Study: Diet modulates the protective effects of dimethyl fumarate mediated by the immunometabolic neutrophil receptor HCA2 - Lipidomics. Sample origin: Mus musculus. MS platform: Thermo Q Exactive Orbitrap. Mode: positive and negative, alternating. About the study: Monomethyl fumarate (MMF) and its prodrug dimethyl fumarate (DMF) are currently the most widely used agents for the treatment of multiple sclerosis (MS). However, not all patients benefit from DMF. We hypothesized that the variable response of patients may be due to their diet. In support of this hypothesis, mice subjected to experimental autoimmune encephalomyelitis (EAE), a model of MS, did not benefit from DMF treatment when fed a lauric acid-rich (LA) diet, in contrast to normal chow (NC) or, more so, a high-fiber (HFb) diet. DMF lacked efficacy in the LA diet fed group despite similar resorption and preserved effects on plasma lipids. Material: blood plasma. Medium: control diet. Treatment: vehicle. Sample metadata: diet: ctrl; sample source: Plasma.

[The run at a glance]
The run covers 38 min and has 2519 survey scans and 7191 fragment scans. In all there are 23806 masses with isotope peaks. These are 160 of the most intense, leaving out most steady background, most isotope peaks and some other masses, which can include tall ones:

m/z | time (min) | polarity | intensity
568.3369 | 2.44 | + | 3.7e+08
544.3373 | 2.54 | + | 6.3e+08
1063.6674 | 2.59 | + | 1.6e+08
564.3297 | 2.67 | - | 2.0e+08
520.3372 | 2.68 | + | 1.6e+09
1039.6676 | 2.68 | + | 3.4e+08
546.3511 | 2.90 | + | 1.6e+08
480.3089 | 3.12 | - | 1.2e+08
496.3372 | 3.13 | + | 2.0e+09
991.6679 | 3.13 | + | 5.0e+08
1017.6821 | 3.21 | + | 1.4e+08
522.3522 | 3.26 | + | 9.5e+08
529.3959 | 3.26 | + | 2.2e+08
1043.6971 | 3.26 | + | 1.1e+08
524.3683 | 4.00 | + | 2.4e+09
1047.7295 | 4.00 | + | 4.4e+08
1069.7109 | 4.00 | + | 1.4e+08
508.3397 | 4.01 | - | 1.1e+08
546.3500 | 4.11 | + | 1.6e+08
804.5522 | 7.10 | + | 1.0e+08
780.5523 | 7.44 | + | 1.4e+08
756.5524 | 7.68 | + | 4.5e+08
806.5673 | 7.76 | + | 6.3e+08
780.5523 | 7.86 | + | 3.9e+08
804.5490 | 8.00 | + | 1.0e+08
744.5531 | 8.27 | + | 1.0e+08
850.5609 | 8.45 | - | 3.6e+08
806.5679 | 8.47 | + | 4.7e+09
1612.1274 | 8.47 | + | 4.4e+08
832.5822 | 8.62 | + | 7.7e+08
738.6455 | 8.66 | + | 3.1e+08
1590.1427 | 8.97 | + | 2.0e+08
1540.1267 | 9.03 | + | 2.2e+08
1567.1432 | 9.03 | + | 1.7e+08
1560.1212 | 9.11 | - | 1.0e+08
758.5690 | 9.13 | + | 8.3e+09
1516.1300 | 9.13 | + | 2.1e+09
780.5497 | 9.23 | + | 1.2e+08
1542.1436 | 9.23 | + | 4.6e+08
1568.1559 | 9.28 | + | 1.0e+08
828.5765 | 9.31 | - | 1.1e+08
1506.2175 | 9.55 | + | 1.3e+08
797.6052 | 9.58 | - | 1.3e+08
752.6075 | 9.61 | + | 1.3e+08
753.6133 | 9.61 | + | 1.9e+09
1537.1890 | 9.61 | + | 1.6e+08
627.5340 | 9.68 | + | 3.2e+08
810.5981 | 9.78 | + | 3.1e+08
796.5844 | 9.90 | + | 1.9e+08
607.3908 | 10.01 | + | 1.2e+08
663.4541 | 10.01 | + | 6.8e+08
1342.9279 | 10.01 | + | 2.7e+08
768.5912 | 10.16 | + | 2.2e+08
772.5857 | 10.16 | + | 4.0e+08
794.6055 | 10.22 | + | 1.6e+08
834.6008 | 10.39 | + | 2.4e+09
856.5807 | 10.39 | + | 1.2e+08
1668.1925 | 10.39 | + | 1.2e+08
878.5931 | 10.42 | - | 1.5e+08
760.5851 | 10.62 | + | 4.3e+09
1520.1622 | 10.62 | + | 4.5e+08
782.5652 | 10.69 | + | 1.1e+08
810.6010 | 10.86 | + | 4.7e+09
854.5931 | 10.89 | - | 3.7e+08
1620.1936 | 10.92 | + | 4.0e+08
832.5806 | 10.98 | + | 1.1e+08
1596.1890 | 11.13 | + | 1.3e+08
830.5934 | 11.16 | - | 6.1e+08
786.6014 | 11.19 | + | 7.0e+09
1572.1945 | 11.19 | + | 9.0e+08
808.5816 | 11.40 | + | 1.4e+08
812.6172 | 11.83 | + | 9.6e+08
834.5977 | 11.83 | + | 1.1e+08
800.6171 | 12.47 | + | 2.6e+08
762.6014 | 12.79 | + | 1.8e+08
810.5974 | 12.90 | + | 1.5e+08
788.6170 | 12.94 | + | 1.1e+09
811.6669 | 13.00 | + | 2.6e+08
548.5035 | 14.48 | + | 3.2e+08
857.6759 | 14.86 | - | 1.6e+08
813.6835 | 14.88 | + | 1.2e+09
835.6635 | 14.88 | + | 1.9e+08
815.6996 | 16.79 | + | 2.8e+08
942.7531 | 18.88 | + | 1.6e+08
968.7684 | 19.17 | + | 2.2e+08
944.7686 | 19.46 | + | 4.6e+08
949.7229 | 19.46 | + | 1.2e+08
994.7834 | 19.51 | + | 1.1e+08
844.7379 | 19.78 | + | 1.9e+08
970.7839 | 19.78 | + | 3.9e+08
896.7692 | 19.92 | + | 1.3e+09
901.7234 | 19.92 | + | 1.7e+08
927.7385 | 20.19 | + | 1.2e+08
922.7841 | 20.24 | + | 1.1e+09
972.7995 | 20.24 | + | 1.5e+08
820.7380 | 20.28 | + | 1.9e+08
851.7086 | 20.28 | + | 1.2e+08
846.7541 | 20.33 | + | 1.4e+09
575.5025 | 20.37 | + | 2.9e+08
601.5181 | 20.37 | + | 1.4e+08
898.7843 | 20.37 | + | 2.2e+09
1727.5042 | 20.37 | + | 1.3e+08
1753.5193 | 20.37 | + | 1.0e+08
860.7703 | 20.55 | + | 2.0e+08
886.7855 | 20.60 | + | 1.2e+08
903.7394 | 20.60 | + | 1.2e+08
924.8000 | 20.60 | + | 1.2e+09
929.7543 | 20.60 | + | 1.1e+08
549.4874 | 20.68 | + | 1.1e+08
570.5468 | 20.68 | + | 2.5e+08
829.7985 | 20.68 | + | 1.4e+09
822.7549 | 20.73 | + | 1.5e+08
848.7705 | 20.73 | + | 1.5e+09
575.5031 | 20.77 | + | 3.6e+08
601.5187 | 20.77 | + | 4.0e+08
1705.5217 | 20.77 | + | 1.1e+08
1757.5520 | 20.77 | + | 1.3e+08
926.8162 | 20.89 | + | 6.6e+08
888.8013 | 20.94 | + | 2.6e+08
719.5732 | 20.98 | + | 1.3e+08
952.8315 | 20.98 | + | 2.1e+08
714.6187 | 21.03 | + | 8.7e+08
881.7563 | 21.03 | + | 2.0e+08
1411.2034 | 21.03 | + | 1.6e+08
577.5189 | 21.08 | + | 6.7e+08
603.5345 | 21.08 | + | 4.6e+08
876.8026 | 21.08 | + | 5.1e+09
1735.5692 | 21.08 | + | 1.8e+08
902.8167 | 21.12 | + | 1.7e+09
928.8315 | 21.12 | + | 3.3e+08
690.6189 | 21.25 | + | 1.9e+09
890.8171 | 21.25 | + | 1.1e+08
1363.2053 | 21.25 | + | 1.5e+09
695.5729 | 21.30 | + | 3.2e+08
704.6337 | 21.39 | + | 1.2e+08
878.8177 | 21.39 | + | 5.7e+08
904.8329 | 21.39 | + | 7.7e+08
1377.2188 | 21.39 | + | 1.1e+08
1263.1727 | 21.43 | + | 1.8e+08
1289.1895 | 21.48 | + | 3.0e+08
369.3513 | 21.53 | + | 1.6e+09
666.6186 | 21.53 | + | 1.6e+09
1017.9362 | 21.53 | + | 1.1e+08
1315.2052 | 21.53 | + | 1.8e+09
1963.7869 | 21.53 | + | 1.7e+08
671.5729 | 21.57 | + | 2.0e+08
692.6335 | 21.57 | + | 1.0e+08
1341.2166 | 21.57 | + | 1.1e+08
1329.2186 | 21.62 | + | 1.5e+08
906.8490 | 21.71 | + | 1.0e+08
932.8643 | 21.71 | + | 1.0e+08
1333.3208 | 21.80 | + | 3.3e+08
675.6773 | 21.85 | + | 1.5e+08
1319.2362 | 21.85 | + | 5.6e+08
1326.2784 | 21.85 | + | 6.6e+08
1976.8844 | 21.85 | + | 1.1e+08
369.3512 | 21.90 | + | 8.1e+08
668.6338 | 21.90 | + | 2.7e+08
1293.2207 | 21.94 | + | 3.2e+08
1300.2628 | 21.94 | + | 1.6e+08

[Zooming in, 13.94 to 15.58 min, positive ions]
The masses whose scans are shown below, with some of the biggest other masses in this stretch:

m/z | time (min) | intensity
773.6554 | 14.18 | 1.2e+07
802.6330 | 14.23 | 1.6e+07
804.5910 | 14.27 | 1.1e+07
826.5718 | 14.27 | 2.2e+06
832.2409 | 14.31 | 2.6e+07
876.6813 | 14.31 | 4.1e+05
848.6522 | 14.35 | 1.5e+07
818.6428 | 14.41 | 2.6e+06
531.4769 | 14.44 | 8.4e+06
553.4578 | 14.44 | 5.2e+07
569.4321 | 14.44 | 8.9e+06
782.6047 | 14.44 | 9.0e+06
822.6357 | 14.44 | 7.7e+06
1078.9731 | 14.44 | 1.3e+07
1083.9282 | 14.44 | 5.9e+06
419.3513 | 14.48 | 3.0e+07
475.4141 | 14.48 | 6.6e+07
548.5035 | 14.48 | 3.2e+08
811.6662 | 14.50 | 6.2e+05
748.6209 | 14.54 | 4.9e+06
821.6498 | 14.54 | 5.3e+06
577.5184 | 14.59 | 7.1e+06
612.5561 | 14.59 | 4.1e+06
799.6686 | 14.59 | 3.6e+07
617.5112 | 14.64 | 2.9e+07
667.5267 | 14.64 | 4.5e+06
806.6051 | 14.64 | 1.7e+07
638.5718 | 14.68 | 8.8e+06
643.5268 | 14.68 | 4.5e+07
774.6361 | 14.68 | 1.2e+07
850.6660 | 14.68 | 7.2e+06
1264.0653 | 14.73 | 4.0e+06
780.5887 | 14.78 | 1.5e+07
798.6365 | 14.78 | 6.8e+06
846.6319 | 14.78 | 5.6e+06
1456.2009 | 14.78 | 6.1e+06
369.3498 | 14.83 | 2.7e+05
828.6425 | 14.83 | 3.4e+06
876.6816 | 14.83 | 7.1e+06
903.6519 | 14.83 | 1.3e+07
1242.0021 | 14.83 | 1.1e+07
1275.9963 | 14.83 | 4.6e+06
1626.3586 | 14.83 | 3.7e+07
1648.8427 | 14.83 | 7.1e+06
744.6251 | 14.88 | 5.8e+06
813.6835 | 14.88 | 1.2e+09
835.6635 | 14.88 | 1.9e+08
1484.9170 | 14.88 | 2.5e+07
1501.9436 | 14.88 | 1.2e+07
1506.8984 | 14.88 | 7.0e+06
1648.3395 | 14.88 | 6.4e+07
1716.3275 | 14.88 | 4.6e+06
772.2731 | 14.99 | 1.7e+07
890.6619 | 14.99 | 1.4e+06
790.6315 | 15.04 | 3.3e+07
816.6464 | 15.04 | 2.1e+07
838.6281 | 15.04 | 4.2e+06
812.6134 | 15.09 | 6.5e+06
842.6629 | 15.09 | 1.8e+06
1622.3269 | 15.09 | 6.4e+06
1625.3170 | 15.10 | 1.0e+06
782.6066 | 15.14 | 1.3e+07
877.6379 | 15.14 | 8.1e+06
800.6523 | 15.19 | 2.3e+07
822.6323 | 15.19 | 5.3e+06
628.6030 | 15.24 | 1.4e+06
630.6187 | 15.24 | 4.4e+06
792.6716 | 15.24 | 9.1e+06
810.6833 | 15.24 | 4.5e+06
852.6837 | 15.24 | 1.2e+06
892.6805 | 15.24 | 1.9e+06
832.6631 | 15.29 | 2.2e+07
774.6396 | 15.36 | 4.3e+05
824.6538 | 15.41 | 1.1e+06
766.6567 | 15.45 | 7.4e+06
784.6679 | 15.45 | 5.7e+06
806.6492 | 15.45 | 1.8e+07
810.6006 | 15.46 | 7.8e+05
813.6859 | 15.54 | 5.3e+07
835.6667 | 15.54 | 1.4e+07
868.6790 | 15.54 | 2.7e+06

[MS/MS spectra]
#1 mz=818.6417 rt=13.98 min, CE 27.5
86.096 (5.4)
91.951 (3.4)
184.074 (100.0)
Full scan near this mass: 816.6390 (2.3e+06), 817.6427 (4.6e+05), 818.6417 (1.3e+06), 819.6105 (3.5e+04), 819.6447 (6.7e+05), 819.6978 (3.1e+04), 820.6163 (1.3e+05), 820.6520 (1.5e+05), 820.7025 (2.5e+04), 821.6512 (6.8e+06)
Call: Composition C47H90NNaO6P+; not identified further. Another ion of the same compound would help confirm this. (p = 0.96).
Annotated peaks: 86.096 = C5H12N+

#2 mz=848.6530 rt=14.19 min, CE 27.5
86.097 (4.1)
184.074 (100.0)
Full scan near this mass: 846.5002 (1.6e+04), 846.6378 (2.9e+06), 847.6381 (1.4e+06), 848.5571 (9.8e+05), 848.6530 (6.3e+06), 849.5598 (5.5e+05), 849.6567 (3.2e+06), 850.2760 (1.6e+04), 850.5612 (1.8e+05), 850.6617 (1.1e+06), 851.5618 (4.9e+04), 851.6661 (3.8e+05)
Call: Lipid: PC O-42:6 (C50H90NO7P, [M+H]+).
Annotated peaks: 184.074 = C5H15NO4P+ | 86.097 = C5H12N+

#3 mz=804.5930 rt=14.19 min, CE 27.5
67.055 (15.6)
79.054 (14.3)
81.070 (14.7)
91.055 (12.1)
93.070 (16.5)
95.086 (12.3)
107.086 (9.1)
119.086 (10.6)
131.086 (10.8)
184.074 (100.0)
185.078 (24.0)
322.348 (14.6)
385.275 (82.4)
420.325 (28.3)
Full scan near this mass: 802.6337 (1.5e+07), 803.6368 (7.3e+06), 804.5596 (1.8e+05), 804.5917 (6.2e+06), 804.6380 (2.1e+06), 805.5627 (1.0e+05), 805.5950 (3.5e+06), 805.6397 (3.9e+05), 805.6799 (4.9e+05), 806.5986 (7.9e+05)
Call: Composition C47H83NO7P+; not identified further. (p = 1.00). Likely class: Glycerophospholipids.
Annotated peaks: 322.348 = C22H44N+ | 184.074 = C5H15NO4P+ | 131.086 = C10H11+ | 119.086 = C9H11+ | 107.086 = C8H11+ | 95.086 = C7H11+ | 93.070 = C7H9+ | 91.055 = C7H7+ | 81.070 = C6H9+ | 79.054 = C6H7+ | 67.055 = C5H7+

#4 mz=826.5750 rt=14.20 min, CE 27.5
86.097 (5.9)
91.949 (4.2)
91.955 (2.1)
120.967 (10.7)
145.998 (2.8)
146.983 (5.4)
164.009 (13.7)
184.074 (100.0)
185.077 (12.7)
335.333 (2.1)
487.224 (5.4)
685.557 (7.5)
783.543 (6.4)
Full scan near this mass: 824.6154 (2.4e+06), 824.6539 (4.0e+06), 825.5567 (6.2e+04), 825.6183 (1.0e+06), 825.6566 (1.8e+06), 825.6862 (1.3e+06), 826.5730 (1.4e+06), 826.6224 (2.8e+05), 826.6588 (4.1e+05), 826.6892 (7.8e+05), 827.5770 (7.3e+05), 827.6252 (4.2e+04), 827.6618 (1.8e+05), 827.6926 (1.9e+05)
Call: Composition C47H82NNaO7P+; not identified further. (p = 0.92). Likely class: Glycerophospholipids. Another ion of the same compound would help confirm this.
Annotated peaks: 487.224 = C25H37NaO6P+ | 164.009 = C2H8NNaO4P+ | 146.983 = C2H5NaO4P+ | 86.097 = C5H12N+

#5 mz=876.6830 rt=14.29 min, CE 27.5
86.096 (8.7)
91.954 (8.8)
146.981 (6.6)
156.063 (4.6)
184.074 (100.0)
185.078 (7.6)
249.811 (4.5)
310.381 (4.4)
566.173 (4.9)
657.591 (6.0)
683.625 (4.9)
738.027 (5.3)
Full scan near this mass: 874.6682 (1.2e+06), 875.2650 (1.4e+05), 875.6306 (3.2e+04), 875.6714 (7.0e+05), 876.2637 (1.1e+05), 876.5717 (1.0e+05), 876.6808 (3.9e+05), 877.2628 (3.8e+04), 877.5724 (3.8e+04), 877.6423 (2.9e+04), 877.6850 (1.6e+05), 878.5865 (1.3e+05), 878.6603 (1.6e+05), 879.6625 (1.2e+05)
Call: C52H95NO7P+; most likely C52H94NO7P as [M+H]+. No structure assigned. (p = 0.95). Likely class: Glycerophospholipids.
Annotated peaks: 184.074 = C5H15NO4P+ | 86.096 = C5H12N+

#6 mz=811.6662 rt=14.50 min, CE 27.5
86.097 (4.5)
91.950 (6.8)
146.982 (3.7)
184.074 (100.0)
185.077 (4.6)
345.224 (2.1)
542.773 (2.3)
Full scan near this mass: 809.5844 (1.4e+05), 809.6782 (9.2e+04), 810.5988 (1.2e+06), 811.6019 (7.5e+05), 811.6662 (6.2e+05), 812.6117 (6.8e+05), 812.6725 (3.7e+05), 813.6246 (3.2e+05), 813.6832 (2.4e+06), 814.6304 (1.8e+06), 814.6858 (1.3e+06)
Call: Probably SM 42:3;O2, C47H91N2O6P, as [M+H]+. This scan alone may not settle the call. (p = 0.88) The spectrum may be mixed.
Annotated peaks: 184.074 = C5H15NO4P+ | 86.097 = C5H12N+

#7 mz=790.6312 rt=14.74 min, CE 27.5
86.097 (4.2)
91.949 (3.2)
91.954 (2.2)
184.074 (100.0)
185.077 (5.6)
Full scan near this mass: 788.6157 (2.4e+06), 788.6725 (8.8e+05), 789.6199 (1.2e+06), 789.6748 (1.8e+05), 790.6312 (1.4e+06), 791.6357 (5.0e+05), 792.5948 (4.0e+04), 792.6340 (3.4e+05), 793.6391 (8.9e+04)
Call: Lipid: PC 36:0 (C44H88NO8P, [M+H]+).
Annotated peaks: 184.074 = C5H15NO4P+ | 86.097 = C5H12N+

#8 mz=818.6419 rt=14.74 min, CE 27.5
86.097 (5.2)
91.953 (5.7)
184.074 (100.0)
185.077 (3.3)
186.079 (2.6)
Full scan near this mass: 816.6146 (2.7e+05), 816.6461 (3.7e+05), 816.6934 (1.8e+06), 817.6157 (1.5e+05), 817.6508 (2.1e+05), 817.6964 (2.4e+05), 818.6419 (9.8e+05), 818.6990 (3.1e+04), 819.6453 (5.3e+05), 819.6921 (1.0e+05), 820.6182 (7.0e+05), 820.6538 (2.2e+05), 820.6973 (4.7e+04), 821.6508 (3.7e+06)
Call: Composition C47H90NNaO6P+; not identified further. Another ion of the same compound would help confirm this. (p = 0.97).
Annotated peaks: 86.097 = C5H12N+

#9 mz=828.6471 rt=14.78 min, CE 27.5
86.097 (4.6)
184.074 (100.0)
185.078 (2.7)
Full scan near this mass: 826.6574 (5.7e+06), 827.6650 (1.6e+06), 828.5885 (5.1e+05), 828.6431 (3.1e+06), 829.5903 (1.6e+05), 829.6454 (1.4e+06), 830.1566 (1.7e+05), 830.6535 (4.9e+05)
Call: Composition C47H91NO8P+; not identified further. (p = 1.00). Likely class: Glycerophospholipids.
Annotated peaks: 184.074 = C5H15NO4P+ | 86.097 = C5H12N+

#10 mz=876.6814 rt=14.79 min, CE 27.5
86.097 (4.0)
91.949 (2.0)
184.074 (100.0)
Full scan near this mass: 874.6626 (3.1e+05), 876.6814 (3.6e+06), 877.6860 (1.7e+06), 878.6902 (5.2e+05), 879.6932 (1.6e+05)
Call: Level 3: PC O-44:6 | C52H94NO7P | [M+H]+.
Annotated peaks: 184.074 = C5H15NO4P+ | 86.097 = C5H12N+

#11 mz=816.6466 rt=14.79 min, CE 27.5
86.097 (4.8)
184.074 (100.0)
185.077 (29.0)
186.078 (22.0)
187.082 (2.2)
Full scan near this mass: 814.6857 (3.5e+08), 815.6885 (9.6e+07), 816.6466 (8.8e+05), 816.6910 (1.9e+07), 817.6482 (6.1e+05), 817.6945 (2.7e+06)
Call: C46H91NO8P+; most likely C46H90NO8P as [M+H]+. No structure assigned. (p = 0.99). Likely class: Glycerophospholipids.
Annotated peaks: 184.074 = C5H15NO4P+ | 86.097 = C5H12N+

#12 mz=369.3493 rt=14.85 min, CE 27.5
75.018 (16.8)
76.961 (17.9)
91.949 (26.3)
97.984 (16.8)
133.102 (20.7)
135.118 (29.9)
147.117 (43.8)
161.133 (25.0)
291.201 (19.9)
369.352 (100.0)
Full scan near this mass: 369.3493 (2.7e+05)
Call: Composition C27H45+; not identified further. Possibly formed in the source. (p = 0.93).
Annotated peaks: 369.352 = C27H45+ precursor | 161.133 = C12H17+ | 147.117 = C11H15+ | 135.118 = C10H15+ | 133.102 = C10H13+

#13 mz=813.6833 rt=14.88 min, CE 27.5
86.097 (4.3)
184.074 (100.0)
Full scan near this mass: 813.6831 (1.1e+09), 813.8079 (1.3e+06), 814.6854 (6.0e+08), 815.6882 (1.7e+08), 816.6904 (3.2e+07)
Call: Lipid SM 42:2;O2 (C47H93N2O6P, [M+H]+); chains and positions are not fixed. (p = 0.97).
Annotated peaks: 184.074 = C5H15NO4P+ | 86.097 = C5H12N+

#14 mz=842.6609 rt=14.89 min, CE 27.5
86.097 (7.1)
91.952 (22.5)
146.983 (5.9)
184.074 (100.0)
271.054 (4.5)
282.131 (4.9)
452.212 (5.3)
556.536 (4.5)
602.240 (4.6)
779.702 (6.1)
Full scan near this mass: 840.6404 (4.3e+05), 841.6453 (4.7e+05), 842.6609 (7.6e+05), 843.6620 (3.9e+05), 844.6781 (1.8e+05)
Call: C48H93NO8P+; most likely C48H92NO8P as [M+H]+. No structure assigned. (p = 0.96). Likely class: Glycerophospholipids.
Annotated peaks: 184.074 = C5H15NO4P+ | 86.097 = C5H12N+

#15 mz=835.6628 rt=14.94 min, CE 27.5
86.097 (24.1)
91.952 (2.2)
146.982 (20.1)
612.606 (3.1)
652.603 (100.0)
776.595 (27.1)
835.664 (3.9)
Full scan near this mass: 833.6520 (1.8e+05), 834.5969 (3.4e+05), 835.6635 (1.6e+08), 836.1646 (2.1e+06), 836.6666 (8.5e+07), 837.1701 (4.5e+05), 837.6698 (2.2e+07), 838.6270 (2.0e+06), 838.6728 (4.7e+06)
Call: Elutes with scan 13, and together they fit one molecule, C47H93N2O6P, as [M+H]+ there and [M+Na]+ here. Lipid SM 42:2;O2 (C47H93N2O6P, [M+Na]+); chains and positions are not fixed. (p = 0.96).
Annotated peaks: 835.664 = C47H93N2NaO6P+ precursor | 776.595 = C44H84NNaO6P+ loss of C3H9N | 146.982 = C2H5NaO4P+ | 86.097 = C5H12N+

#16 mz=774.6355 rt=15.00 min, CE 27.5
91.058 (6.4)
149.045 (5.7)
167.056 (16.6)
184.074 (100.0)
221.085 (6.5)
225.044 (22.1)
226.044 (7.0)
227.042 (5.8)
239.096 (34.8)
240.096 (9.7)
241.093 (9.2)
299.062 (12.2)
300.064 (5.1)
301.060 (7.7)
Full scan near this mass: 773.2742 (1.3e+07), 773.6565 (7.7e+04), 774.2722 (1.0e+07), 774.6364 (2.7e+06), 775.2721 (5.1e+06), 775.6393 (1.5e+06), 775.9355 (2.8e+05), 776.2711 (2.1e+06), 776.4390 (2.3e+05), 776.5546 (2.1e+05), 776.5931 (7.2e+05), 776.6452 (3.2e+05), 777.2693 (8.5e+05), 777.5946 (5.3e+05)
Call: Lipid PC O-36:1 (C44H88NO7P, [M+H]+); chains and positions are not fixed. (p = 0.95).
Annotated peaks: 184.074 = C5H15NO4P+

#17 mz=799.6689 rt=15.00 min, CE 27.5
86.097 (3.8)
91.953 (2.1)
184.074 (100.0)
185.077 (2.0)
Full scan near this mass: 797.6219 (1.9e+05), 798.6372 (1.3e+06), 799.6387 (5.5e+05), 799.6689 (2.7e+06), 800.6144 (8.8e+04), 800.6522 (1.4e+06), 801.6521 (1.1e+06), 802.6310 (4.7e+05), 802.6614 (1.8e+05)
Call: sphingomyelin; SM 41:2;O2; C46H91N2O6P; [M+H]+.
Annotated peaks: 184.074 = C5H15NO4P+

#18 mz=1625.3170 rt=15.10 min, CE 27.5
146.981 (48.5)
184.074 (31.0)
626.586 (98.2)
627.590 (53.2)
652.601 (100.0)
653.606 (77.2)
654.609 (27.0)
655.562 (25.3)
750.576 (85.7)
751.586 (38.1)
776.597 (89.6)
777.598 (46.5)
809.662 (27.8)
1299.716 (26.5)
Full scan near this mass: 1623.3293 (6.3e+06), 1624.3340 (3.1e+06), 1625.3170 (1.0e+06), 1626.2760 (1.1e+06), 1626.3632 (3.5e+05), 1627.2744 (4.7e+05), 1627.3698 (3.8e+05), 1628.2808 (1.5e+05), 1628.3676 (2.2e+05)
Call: Composition C90H184N3O16P2+; not identified further. Another ion of the same compound would help confirm this. Much of the strong signal is not assigned to this ion.

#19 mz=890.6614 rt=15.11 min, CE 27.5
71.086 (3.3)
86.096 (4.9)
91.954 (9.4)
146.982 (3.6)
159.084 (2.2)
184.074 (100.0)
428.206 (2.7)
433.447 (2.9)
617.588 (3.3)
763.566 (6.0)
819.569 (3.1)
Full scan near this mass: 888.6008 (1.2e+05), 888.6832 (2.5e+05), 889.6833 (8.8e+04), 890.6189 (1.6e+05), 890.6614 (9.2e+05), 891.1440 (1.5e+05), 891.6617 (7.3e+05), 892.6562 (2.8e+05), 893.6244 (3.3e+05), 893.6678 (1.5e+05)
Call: Lipid PC 44:6 (C52H92NO8P, [M+H]+); chains and positions are not fixed. (p = 0.90).
Annotated peaks: 763.566 = C45H80O7P+ | 184.074 = C5H15NO4P+ | 86.096 = C5H12N+

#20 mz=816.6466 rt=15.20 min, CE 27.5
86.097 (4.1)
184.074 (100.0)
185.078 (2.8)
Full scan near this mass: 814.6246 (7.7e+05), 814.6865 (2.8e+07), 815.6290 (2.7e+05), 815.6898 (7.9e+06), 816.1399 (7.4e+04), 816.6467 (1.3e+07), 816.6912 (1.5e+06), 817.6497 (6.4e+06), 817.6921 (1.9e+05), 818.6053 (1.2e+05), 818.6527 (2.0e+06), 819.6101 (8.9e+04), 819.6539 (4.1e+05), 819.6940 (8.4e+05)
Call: Level 3: PC 38:1 | C46H90NO8P | [M+H]+.
Annotated peaks: 184.074 = C5H15NO4P+ | 86.097 = C5H12N+

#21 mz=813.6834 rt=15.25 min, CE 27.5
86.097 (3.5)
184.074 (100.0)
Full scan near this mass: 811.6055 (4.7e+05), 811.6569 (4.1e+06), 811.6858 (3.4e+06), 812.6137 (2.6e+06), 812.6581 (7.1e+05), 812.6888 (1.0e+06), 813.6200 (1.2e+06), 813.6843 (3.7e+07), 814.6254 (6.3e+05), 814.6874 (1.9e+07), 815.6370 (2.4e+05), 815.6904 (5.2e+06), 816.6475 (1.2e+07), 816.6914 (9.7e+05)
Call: C47H94N2O6P+; most likely C47H93N2O6P as [M+H]+. No structure assigned. (p = 0.99). Likely class: Sphingolipids.
Annotated peaks: 184.074 = C5H15NO4P+

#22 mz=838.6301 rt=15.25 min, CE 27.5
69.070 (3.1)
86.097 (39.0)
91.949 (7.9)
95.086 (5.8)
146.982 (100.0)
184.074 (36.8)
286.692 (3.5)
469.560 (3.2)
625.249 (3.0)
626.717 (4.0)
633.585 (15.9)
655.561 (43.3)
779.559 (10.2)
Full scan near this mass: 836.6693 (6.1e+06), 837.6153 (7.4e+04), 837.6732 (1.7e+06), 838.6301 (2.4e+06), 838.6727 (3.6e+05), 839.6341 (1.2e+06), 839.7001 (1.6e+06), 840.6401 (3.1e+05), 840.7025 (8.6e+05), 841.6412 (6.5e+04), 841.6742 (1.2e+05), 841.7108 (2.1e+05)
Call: Appears at about the same time as scan 20, and the two masses fit one molecule, C46H90NO8P, as [M+H]+ there and [M+Na]+ here. Lipid PC 38:1 (C46H90NO8P, [M+Na]+); chains and positions are not fixed. Another ion of the same compound would help confirm this. (p = 0.90).
Annotated peaks: 779.559 = C43H81NaO8P+ loss of C3H9N | 146.982 = C2H5NaO4P+ | 95.086 = C7H11+ | 86.097 = C5H12N+

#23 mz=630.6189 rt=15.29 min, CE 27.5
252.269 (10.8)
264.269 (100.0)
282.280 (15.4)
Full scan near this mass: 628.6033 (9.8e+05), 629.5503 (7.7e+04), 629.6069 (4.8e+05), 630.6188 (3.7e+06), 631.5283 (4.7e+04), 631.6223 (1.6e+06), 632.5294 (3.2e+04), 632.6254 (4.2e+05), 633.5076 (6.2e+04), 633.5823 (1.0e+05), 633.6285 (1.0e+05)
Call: Cer 18:1;O2/24:1, C42H81NO3, [M+H-H2O]+; ceramide by its class-specific fragments.
Annotated peaks: 282.280 = C18H36NO+ | 264.269 = C18H34N+ | 252.269 = C17H34N+

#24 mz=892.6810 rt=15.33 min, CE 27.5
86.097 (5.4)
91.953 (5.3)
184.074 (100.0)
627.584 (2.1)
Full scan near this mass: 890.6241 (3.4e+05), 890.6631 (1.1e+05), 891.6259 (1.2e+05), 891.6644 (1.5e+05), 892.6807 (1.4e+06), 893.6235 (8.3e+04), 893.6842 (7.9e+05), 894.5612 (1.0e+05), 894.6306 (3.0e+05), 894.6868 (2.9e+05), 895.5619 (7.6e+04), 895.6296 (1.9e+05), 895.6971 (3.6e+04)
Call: Lipid: PC 44:5 (C52H94NO8P, [M+H]+).
Annotated peaks: 184.074 = C5H15NO4P+ | 86.097 = C5H12N+

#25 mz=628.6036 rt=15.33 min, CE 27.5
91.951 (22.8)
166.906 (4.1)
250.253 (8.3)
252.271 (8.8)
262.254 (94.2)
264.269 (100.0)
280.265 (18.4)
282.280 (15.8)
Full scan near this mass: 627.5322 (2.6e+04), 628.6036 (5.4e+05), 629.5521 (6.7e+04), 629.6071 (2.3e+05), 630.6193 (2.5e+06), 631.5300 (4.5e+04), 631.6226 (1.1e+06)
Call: [M+H-H2O]+ of Cer 42:3;O2, C42H79NO3 (rule-based lipid annotation).
Annotated peaks: 282.280 = C18H36NO+ | 280.265 = C18H34NO+ | 264.269 = C18H34N+ | 262.254 = C18H32N+ | 252.271 = C17H34N+ | 250.253 = C17H32N+

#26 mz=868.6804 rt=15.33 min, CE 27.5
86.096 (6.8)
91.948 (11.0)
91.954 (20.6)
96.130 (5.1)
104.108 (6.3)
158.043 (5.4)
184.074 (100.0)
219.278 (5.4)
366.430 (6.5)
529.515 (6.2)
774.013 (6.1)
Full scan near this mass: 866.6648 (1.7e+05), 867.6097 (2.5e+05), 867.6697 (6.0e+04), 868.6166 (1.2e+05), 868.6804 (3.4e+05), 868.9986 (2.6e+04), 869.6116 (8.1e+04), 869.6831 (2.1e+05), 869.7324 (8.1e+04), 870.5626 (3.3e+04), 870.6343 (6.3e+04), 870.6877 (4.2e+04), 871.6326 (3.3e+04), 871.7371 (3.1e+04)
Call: [M+H]+ of PC 42:3, C50H94NO8P (rule-based lipid annotation).
Annotated peaks: 184.074 = C5H15NO4P+ | 104.108 = C5H14NO+ | 86.096 = C5H12N+

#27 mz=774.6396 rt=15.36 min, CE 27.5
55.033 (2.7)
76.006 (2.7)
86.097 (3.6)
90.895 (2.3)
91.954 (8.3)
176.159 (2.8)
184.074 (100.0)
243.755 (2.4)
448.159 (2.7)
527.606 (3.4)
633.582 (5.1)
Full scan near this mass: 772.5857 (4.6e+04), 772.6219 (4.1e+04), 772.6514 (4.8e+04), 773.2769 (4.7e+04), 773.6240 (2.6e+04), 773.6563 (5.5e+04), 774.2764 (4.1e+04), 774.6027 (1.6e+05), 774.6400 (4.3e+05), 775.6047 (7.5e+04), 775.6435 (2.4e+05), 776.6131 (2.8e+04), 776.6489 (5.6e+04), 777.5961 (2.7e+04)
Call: ether phosphatidylcholine; PC O-36:1; C44H88NO7P; [M+H]+.
Annotated peaks: 633.582 = C41H77O4+ | 184.074 = C5H15NO4P+

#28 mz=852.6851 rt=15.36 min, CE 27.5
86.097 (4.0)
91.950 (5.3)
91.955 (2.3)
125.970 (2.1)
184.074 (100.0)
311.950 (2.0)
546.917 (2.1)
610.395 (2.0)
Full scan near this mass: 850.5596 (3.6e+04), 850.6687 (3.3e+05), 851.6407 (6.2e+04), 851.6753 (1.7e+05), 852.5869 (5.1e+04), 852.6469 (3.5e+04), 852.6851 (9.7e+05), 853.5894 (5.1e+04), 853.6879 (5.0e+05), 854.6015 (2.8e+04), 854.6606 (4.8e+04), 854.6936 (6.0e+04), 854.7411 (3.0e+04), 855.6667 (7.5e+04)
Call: Level 3: PC O-42:4 | C50H94NO7P | [M+H]+.
Annotated peaks: 184.074 = C5H15NO4P+ | 86.097 = C5H12N+

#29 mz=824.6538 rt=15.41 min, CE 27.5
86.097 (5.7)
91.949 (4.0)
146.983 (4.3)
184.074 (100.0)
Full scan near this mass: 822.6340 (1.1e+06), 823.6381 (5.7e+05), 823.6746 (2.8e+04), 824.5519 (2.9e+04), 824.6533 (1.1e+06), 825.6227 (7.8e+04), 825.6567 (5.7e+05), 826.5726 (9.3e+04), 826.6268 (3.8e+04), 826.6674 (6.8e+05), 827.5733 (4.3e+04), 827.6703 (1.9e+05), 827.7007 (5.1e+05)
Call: Lipid PC O-40:4 (C48H90NO7P, [M+H]+); chains and positions are not fixed. (p = 0.92).
Annotated peaks: 184.074 = C5H15NO4P+ | 86.097 = C5H12N+

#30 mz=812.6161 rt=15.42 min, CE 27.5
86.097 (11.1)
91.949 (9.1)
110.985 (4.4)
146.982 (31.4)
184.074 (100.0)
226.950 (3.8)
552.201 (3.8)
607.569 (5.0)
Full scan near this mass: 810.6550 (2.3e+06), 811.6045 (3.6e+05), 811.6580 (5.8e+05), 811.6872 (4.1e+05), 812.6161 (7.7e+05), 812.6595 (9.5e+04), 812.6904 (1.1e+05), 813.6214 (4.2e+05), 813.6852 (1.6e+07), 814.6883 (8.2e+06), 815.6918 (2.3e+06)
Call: This mass peaks at the same time as that of scan 7, and together they fit one molecule, C44H88NO8P, as [M+H]+ there and [M+Na]+ here. Without that clue: C46H87NO8P+; most likely C46H86NO8P as [M+H]+. No structure assigned. (p = 0.93). Likely class: Glycerophospholipids.
Annotated peaks: 607.569 = C39H75O4+ | 184.074 = C5H15NO4P+ | 110.985 = CH4O4P+ | 86.097 = C5H12N+

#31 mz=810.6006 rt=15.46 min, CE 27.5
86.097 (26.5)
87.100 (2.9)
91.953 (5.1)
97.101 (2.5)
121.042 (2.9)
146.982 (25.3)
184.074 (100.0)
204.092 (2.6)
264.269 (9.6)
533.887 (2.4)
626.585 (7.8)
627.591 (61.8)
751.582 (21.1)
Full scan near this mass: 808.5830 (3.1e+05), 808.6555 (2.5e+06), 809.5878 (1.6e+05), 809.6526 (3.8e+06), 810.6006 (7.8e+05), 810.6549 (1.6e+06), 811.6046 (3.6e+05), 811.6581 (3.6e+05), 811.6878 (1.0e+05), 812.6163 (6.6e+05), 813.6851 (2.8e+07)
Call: C46H85NO8P+; most likely C46H84NO8P as [M+H]+. No structure assigned. (p = 0.96). Likely class: Glycerophospholipids.
Annotated peaks: 627.591 = C39H79O5+ | 264.269 = C18H34N+ | 184.074 = C5H15NO4P+ | 86.097 = C5H12N+

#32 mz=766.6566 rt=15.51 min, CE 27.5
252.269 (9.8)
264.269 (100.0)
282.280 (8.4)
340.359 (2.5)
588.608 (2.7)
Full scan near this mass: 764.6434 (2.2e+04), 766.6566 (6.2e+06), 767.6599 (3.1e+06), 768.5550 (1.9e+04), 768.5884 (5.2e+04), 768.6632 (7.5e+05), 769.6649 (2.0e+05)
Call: C46H88NO7+; most likely C46H89NO8 as [M+H-H2O]+. No structure assigned. (p = 0.99). Likely class: Sphingolipids.
Annotated peaks: 282.280 = C18H36NO+ | 264.269 = C18H34N+ | 252.269 = C17H34N+

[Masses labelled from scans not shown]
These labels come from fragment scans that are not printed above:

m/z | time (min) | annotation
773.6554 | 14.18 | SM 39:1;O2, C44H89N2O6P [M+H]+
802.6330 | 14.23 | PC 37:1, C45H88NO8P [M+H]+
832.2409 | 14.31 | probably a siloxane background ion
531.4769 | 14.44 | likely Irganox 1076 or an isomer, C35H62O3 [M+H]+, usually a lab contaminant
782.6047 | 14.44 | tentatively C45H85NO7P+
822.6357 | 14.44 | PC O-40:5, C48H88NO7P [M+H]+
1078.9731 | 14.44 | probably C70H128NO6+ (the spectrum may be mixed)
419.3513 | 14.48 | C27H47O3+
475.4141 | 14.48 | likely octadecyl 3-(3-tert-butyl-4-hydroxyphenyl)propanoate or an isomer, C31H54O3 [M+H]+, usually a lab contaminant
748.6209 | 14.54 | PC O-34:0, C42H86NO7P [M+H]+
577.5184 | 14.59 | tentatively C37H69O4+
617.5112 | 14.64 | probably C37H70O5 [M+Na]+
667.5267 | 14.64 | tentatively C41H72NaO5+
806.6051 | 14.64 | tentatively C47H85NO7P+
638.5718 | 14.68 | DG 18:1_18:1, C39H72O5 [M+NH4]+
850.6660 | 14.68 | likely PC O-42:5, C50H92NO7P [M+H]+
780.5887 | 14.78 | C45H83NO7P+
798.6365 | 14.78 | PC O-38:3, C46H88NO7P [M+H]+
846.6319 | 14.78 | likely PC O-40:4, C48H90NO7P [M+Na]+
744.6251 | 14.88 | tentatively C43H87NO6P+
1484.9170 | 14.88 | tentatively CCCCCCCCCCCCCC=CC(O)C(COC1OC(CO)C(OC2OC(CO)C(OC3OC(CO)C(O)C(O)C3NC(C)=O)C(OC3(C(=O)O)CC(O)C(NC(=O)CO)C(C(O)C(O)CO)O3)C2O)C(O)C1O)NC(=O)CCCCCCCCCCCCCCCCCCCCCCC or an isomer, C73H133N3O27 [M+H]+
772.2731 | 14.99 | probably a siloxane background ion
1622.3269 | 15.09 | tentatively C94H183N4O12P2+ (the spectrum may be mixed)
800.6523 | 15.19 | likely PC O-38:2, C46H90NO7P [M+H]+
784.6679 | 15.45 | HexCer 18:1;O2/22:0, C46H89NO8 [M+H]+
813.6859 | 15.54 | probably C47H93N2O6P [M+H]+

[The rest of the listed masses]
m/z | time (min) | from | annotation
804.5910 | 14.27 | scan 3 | C47H83NO7P+
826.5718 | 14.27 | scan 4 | probably C47H82NNaO7P+
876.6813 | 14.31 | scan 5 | probably C52H94NO7P [M+H]+
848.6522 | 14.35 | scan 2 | PC O-42:6, C50H90NO7P [M+H]+
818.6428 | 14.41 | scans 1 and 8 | probably C47H90NNaO6P+
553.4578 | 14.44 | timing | probably [M+Na]+ of the molecule that gives 531.4769 (likely Irganox 1076 or an isomer), usually a lab contaminant
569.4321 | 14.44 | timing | probably [M+K]+ of the molecule that gives 531.4769 (likely Irganox 1076 or an isomer), usually a lab contaminant
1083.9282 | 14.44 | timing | probably [2M+Na]+ of the molecule that gives 531.4769 (likely Irganox 1076 or an isomer), usually a lab contaminant
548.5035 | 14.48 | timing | probably [M+NH4]+ of the molecule that gives 531.4769 (likely Irganox 1076 or an isomer), usually a lab contaminant
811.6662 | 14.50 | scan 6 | likely SM 42:3;O2, C47H91N2O6P [M+H]+ (the spectrum may be mixed)
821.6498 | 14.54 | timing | probably [M+Na]+ of the molecule that gives 799.6686 (SM 41:2;O2)
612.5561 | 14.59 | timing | probably [M+NH4]+ of the molecule that gives 617.5112 (C37H70O5)
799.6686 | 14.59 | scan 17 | SM 41:2;O2, C46H91N2O6P [M+H]+
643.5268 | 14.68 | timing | probably [M+Na]+ of the molecule that gives 638.5718 (DG 18:1_18:1)
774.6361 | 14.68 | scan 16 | PC O-36:1, C44H88NO7P [M+H]+
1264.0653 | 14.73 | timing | probably [2M+Na]+ of the molecule that gives 638.5718 (DG 18:1_18:1)
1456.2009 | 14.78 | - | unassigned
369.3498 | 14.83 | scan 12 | probably C27H45+
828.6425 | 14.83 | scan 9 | C47H91NO8P+
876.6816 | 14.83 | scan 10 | PC O-44:6, C52H94NO7P [M+H]+
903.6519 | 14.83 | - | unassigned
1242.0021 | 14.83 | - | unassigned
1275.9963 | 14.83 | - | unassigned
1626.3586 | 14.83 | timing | probably [2M+H]+ of the molecule that gives 813.6835 (SM 42:2;O2)
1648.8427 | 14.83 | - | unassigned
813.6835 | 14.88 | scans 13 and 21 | SM 42:2;O2, C47H93N2O6P [M+H]+
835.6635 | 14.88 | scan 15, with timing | probably [M+Na]+ of the molecule that gives 813.6835 (SM 42:2;O2)
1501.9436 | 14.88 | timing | probably [M+NH4]+ of the molecule that gives 1484.9170 (C73H133N3O27)
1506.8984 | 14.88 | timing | probably [M+Na]+ of the molecule that gives 1484.9170 (C73H133N3O27)
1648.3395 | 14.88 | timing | probably [2M+Na]+ of the molecule that gives 813.6835 (SM 42:2;O2)
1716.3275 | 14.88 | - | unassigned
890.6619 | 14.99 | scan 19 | PC 44:6, C52H92NO8P [M+H]+
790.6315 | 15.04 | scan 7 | PC 36:0, C44H88NO8P [M+H]+
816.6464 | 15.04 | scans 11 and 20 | PC 38:1, C46H90NO8P [M+H]+
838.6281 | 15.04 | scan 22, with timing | probably [M+Na]+ of the molecule that gives 816.6464 (PC 38:1)
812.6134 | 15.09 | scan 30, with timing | probably C46H86NO8P [M+H]+, though it may just be [M+Na]+ of the molecule that gives 790.6315 (PC 36:0)
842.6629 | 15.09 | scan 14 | probably C48H92NO8P [M+H]+
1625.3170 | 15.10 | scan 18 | probably C90H184N3O16P2+ (the spectrum may be mixed)
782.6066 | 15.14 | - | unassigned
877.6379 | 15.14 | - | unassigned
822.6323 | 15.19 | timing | probably [M+Na]+ of the molecule that gives 800.6523 (likely PC O-38:2)
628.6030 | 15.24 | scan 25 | Cer 42:3;O2, C42H79NO3 [M+H-H2O]+
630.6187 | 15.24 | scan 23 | Cer 18:1;O2/24:1, C42H81NO3 [M+H-H2O]+
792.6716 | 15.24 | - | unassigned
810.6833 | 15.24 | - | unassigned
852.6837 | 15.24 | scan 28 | PC O-42:4, C50H94NO7P [M+H]+
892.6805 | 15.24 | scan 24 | PC 44:5, C52H94NO8P [M+H]+
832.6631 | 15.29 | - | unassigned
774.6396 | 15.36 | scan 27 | PC O-36:1, C44H88NO7P [M+H]+
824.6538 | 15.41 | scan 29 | PC O-40:4, C48H90NO7P [M+H]+
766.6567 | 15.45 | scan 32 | probably C46H89NO8 [M+H-H2O]+
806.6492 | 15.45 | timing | probably [M+Na]+ of the molecule that gives 784.6679 (HexCer 18:1;O2/22:0)
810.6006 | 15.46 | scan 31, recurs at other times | probably C46H84NO8P [M+H]+ (perhaps background, or a peak's tail)
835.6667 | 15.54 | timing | probably [M+Na]+ of the molecule that gives 813.6859 (C47H93N2O6P)
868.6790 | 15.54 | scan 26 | PC 42:3, C50H94NO8P [M+H]+

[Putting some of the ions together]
- At 14.44 min, 5 masses probably come from one molecule, likely Irganox 1076 or an isomer (C35H62O3), usually a lab contaminant: 531.4769 [M+H]+, 553.4578 [M+Na]+, 548.5035 [M+NH4]+, 569.4321 [M+K]+ and 1083.9282 [2M+Na]+.
- At 14.59 min, 2 masses probably come from one molecule, SM 41:2;O2 (C46H91N2O6P): 799.6686 [M+H]+ and 821.6498 [M+Na]+.
- At 14.64 min, 2 masses probably come from one molecule, C37H70O5: 617.5112 [M+Na]+ and 612.5561 [M+NH4]+.
- At 14.68 min, 3 masses probably come from one molecule, DG 18:1_18:1 (C39H72O5): 638.5718 [M+NH4]+, 643.5268 [M+Na]+ and 1264.0653 [2M+Na]+.
- At 14.88 min, 4 masses probably come from one molecule, SM 42:2;O2 (C47H93N2O6P): 813.6835 [M+H]+, 835.6635 [M+Na]+, 1626.3586 [2M+H]+ and 1648.3395 [2M+Na]+.
- At 14.88 min, 3 masses probably come from one molecule, tentatively CCCCCCCCCCCCCC=CC(O)C(COC1OC(CO)C(OC2OC(CO)C(OC3OC(CO)C(O)C(O)C3NC(C)=O)C(OC3(C(=O)O)CC(O)C(NC(=O)CO)C(C(O)C(O)CO)O3)C2O)C(O)C1O)NC(=O)CCCCCCCCCCCCCCCCCCCCCCC or an isomer (C73H133N3O27): 1484.9170 [M+H]+, 1506.8984 [M+Na]+ and 1501.9436 [M+NH4]+.
- At 15.04 min, 2 masses probably come from one molecule, PC 38:1 (C46H90NO8P): 816.6464 [M+H]+ and 838.6281 [M+Na]+.
- At 15.19 min, 2 masses probably come from one molecule, likely PC O-38:2 (C46H90NO7P): 800.6523 [M+H]+ and 822.6323 [M+Na]+.
- At 15.45 min, 2 masses probably come from one molecule, HexCer 18:1;O2/22:0 (C46H89NO8): 784.6679 [M+H]+ and 806.6492 [M+Na]+.
- At 15.54 min, 2 masses probably come from one molecule, C47H93N2O6P: 813.6859 [M+H]+ and 835.6667 [M+Na]+.